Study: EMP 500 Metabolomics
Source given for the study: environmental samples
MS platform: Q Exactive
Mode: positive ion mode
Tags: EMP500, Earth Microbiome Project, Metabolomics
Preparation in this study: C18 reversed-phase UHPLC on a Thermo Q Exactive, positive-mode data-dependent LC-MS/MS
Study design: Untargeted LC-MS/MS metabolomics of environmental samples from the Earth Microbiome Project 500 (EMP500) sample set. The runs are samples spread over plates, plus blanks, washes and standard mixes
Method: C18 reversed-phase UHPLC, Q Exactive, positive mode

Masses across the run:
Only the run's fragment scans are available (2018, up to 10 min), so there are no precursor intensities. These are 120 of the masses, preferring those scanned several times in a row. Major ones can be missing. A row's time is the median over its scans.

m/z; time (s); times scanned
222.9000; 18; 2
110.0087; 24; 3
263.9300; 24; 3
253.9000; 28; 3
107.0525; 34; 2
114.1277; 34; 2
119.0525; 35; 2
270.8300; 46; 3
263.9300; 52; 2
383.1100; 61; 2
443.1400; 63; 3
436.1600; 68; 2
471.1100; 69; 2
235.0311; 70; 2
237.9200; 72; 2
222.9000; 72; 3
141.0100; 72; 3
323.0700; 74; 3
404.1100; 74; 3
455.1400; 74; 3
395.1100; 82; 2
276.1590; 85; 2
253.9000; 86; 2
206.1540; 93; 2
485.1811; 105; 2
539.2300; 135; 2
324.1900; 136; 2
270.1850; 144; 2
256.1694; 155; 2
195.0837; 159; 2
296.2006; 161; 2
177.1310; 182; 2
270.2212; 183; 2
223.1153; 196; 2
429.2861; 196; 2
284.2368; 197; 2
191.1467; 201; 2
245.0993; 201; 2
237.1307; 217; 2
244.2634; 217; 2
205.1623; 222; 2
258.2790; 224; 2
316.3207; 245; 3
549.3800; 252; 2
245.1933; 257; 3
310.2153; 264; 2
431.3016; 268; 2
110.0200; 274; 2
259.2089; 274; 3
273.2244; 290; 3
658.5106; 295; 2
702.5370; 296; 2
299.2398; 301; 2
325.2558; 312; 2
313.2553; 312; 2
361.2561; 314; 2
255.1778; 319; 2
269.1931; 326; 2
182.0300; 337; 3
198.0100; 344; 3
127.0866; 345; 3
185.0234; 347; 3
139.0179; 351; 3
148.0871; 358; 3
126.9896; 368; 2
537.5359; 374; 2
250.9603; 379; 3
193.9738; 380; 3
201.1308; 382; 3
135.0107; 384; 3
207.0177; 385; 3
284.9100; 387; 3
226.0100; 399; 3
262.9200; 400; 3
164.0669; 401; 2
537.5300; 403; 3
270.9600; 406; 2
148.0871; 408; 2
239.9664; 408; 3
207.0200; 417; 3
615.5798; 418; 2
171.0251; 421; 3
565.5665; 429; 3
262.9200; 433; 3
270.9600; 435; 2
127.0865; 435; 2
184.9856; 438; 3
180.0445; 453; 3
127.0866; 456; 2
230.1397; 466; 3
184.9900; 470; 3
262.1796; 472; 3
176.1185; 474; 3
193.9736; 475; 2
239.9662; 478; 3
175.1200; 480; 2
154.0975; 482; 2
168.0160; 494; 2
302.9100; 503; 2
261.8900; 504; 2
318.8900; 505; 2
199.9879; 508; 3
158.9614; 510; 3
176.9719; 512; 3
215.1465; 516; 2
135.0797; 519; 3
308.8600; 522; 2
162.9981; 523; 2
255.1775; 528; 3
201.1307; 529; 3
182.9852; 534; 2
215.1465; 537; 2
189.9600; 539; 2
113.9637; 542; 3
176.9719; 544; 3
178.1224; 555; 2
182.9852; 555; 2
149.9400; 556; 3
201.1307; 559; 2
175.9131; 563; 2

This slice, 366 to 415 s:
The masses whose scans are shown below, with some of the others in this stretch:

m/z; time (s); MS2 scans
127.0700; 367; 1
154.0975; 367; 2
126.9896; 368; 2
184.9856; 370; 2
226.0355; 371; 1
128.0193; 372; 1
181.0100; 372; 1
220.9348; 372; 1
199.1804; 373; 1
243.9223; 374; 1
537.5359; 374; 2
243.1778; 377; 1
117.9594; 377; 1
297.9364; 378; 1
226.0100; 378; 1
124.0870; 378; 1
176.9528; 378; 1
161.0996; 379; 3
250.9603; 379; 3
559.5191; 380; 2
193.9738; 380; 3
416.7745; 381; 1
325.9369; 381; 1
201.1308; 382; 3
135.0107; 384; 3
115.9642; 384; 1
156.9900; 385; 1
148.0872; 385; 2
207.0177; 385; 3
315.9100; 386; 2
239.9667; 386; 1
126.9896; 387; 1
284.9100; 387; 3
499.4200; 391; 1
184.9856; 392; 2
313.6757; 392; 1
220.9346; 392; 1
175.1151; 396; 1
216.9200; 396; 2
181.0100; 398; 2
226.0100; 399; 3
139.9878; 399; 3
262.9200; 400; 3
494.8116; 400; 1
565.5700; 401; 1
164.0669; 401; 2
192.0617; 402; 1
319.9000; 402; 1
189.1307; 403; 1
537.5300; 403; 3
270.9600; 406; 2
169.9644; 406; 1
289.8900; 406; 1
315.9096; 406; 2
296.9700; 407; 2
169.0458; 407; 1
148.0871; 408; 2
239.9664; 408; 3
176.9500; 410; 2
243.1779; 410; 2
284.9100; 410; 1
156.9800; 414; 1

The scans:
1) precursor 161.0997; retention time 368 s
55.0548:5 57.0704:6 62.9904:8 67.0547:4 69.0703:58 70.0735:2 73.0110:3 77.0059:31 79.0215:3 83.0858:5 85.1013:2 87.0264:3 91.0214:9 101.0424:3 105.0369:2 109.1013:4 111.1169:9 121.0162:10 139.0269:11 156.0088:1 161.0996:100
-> C8H17OS+; most likely C8H16OS as [M+H]+. No structure assigned. (p = 0.85).
Candidates for C8H16OS [M+H]+, with the chance of each:
- 1-sulfinyloctane, CCCCCCCC=S=O (0.22)
- 3-butyl-1-oxido-2,3,4,5-tetrahydrothiophen-1-ium, CCCCC1CC[S+]([O-])C1 (0.04)
- 2,4,6-trimethylthiane 1-oxide, CC1CC(C)S(=O)C(C)C1 (0.04)
- something else (0.70)
Assigned peaks:
- 161.0996 precursor
- 111.1169 C8H15+ (H2OS lost)
- 109.1013 C8H13+
- 101.0424 C5H9S+ (C3H8O lost)
- 91.0214 C3H7OS+ (C5H10 lost)
- 87.0264 C4H7S+ (C4H10O lost)
- 83.0858 C6H11+ (C2H6OS lost)
- 79.0215 C2H7OS+ (C6H10 lost)
- 77.0059 C2H5OS+ (C6H12 lost)
- 73.0110 C3H5S+ (C5H12O lost)
- 69.0703 C5H9+ (C3H8OS lost)
- 67.0547 C5H7+
- 62.9904 CH3OS+ (C7H14 lost)
- 57.0704 C4H9+
- 55.0548 C4H7+

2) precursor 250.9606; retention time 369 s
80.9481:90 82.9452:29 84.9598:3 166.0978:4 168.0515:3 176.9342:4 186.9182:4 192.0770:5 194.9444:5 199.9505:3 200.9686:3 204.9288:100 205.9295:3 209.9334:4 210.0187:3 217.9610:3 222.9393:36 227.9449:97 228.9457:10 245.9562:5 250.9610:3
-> Reads as inorganic or metal-containing ion. (p = 0.80)

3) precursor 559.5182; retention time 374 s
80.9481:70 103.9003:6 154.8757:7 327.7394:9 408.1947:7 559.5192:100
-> Reads as inorganic or metal-containing ion. (p = 0.65)

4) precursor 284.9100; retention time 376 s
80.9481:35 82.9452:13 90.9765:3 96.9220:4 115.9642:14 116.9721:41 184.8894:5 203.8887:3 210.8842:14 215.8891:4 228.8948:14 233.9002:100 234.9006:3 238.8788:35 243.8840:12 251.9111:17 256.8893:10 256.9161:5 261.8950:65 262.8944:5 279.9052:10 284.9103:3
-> Reads as inorganic or metal-containing ion. (p = 0.80)

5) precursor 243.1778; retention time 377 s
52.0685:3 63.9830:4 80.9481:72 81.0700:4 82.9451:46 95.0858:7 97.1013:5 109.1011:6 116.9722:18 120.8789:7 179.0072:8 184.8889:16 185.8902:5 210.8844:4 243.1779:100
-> Small ions: 109.1011 C8H13+, 97.1013 C7H13+, 95.0858 C7H11+, 81.0700 C6H9+. Formula: undetermined. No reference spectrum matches.

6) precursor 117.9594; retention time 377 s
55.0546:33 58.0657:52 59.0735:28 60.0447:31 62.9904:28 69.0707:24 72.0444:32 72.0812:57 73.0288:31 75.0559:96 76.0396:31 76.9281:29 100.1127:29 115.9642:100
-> Formula: undetermined. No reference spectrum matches.

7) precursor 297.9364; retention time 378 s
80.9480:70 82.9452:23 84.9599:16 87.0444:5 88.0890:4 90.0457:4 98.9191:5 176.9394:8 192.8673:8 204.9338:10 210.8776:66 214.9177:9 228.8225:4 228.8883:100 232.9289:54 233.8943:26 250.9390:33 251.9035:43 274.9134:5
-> Reads as inorganic or metal-containing ion. (p = 0.80)

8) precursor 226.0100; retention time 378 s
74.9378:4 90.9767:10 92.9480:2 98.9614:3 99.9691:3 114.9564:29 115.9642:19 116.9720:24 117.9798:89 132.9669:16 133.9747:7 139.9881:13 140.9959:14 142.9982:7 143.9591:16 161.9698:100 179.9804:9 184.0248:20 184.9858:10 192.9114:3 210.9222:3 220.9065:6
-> Reads as inorganic or metal-containing ion. (p = 0.80)

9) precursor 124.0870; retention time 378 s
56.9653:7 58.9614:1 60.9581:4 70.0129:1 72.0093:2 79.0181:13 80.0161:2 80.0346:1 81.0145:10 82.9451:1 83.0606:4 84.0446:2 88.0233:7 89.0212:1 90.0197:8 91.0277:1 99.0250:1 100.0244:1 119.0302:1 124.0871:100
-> Best ion formula, uncertain: C6H10N3+.

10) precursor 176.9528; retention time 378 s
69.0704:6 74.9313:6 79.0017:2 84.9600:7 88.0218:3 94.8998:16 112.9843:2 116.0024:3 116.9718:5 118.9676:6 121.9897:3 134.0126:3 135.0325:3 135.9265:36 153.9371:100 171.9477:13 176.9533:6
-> Reads as inorganic or metal-containing ion. (p = 0.80)

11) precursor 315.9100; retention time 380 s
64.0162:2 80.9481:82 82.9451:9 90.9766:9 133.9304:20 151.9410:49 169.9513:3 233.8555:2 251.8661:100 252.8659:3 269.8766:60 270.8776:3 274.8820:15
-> Reads as inorganic or metal-containing ion. (p = 0.80)

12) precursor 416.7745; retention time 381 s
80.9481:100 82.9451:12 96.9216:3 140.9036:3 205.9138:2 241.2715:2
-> Reads as inorganic or metal-containing ion. (p = 0.80)

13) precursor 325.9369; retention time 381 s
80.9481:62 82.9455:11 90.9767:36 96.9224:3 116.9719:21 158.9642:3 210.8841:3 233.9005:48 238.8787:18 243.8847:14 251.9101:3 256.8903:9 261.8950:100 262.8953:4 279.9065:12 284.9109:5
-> Reads as inorganic or metal-containing ion. (p = 0.80)

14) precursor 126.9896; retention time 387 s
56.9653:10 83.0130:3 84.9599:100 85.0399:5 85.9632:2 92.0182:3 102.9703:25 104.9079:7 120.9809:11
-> Reads as inorganic or metal-containing ion. (p = 0.80)

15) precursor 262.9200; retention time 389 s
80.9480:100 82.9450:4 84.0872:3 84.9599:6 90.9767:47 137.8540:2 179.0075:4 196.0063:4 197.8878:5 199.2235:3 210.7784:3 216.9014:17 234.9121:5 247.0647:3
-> Reads as inorganic or metal-containing ion. (p = 0.80)

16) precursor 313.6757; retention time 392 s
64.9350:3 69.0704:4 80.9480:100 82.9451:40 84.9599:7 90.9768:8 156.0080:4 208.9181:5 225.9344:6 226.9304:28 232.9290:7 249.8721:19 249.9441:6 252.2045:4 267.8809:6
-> Reads as inorganic or metal-containing ion. (p = 0.65)

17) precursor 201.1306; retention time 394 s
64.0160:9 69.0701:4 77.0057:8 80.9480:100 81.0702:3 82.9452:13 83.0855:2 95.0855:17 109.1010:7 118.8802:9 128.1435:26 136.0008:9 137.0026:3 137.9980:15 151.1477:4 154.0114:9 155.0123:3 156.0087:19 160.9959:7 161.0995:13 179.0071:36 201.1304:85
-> Best ion formula, uncertain: C11H21OS+. Much of the strong signal is not assigned to this ion.

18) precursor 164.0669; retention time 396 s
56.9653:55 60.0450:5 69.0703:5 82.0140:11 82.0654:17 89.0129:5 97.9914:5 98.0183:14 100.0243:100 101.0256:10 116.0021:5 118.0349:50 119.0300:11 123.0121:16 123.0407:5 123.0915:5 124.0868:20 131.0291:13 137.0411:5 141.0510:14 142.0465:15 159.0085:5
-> Small ions: 82.0654 C5H8N+, 69.0703 C5H9+. Formula: undetermined. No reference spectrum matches.

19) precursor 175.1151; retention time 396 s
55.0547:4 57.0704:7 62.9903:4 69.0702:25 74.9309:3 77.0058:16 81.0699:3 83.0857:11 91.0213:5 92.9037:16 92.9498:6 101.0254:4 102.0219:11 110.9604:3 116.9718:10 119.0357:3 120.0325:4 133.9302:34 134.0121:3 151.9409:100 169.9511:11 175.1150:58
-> Best ion formula, uncertain: C9H19OS+. Much of the strong signal is not assigned to this ion.

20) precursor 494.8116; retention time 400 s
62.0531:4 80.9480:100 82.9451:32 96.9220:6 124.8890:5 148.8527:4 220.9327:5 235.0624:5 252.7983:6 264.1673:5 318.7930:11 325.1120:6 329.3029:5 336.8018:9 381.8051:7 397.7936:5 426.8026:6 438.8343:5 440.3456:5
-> Reads as inorganic or metal-containing ion. (p = 0.80)

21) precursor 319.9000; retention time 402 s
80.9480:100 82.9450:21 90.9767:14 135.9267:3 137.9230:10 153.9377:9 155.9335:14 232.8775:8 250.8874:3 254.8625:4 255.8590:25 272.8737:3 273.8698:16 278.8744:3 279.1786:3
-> Reads as inorganic or metal-containing ion. (p = 0.65)

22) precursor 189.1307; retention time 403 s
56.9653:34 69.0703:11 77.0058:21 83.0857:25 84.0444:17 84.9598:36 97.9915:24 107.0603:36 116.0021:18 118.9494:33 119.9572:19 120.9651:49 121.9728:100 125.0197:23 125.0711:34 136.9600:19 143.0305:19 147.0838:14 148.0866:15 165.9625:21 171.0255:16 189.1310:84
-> Best ion formula, uncertain: C10H21OS+. This spectrum alone may not be enough to confirm it. Much of the strong signal is not assigned to this ion.

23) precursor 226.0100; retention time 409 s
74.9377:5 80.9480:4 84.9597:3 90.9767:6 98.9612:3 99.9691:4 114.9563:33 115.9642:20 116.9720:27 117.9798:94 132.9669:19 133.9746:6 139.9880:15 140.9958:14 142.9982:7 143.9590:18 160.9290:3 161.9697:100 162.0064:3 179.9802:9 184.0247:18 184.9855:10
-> Reads as inorganic or metal-containing ion. (p = 0.80)

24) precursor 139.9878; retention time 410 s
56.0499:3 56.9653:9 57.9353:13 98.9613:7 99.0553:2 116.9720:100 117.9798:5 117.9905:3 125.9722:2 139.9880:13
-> Reads as inorganic or metal-containing ion. This scan alone may not settle the call. (p = 0.78)

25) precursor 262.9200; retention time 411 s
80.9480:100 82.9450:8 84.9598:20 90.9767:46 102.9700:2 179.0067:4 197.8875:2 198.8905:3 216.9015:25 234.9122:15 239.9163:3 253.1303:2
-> Reads as inorganic or metal-containing ion. (p = 0.80)

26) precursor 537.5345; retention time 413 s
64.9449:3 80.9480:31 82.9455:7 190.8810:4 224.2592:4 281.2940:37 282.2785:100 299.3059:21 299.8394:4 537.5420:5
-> Likely N-[2-(hexadecanoylamino)ethyl]hexadecanamide, CCCCCCCCCCCCCCCC(=O)NCCNC(=O)CCCCCCCCCCCCCCC or a close isomer (C34H68N2O2, [M+H]+). (p = 0.72). Class: Fatty Acyls.
Assigned peaks:
- 537.5420 precursor
- 299.3059 C18H39N2O+
- 282.2785 C18H36NO+

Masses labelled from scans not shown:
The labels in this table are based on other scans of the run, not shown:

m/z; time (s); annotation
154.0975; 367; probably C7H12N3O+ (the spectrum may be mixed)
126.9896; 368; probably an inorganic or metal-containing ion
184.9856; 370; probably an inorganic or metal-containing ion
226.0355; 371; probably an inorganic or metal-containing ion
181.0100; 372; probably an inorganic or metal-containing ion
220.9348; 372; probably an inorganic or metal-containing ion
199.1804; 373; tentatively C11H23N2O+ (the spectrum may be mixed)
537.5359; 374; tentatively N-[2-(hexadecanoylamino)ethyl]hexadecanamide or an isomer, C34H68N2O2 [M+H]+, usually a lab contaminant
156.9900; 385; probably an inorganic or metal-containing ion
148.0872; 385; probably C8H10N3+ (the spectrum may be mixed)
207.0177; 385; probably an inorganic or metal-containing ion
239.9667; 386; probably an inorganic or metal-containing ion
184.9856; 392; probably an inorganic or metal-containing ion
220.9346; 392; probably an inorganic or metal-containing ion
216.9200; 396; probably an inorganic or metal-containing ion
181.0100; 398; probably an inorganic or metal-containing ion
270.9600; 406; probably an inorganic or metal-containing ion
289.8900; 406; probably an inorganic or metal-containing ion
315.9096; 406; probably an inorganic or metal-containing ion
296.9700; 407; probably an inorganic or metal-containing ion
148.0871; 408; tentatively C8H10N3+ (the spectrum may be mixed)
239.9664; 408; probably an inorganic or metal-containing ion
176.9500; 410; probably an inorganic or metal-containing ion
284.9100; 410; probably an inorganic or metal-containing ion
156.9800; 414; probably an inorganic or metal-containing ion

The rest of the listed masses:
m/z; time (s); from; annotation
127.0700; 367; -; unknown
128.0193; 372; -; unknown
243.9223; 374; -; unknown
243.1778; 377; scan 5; unknown
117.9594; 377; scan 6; unknown
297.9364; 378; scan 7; probably an inorganic or metal-containing ion
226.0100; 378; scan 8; probably an inorganic or metal-containing ion
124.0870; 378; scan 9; tentatively C6H10N3+
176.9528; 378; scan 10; probably an inorganic or metal-containing ion
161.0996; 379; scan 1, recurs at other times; probably C8H16OS [M+H]+ (perhaps background, or a peak's tail)
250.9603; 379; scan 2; probably an inorganic or metal-containing ion
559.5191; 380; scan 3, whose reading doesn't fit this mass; unknown
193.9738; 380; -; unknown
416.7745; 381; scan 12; probably an inorganic or metal-containing ion
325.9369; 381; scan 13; probably an inorganic or metal-containing ion
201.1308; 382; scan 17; tentatively C11H21OS+ (the spectrum may be mixed)
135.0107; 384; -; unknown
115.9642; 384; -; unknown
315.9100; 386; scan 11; probably an inorganic or metal-containing ion
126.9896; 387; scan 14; probably an inorganic or metal-containing ion
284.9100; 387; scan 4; probably an inorganic or metal-containing ion
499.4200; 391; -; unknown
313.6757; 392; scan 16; probably an inorganic or metal-containing ion
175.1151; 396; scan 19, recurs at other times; tentatively C9H19OS+ (the spectrum may be mixed) (perhaps background, or a peak's tail)
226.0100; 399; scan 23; probably an inorganic or metal-containing ion
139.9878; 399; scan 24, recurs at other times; probably an inorganic or metal-containing ion (perhaps background, or a peak's tail)
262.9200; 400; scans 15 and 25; probably an inorganic or metal-containing ion
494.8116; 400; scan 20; probably an inorganic or metal-containing ion
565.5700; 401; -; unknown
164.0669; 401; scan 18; unknown
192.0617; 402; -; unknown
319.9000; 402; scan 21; probably an inorganic or metal-containing ion
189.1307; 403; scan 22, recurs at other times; tentatively C10H21OS+ (the spectrum may be mixed) (perhaps background, or a peak's tail)
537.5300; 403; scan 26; likely N-[2-(hexadecanoylamino)ethyl]hexadecanamide or an isomer, C34H68N2O2 [M+H]+, usually a lab contaminant
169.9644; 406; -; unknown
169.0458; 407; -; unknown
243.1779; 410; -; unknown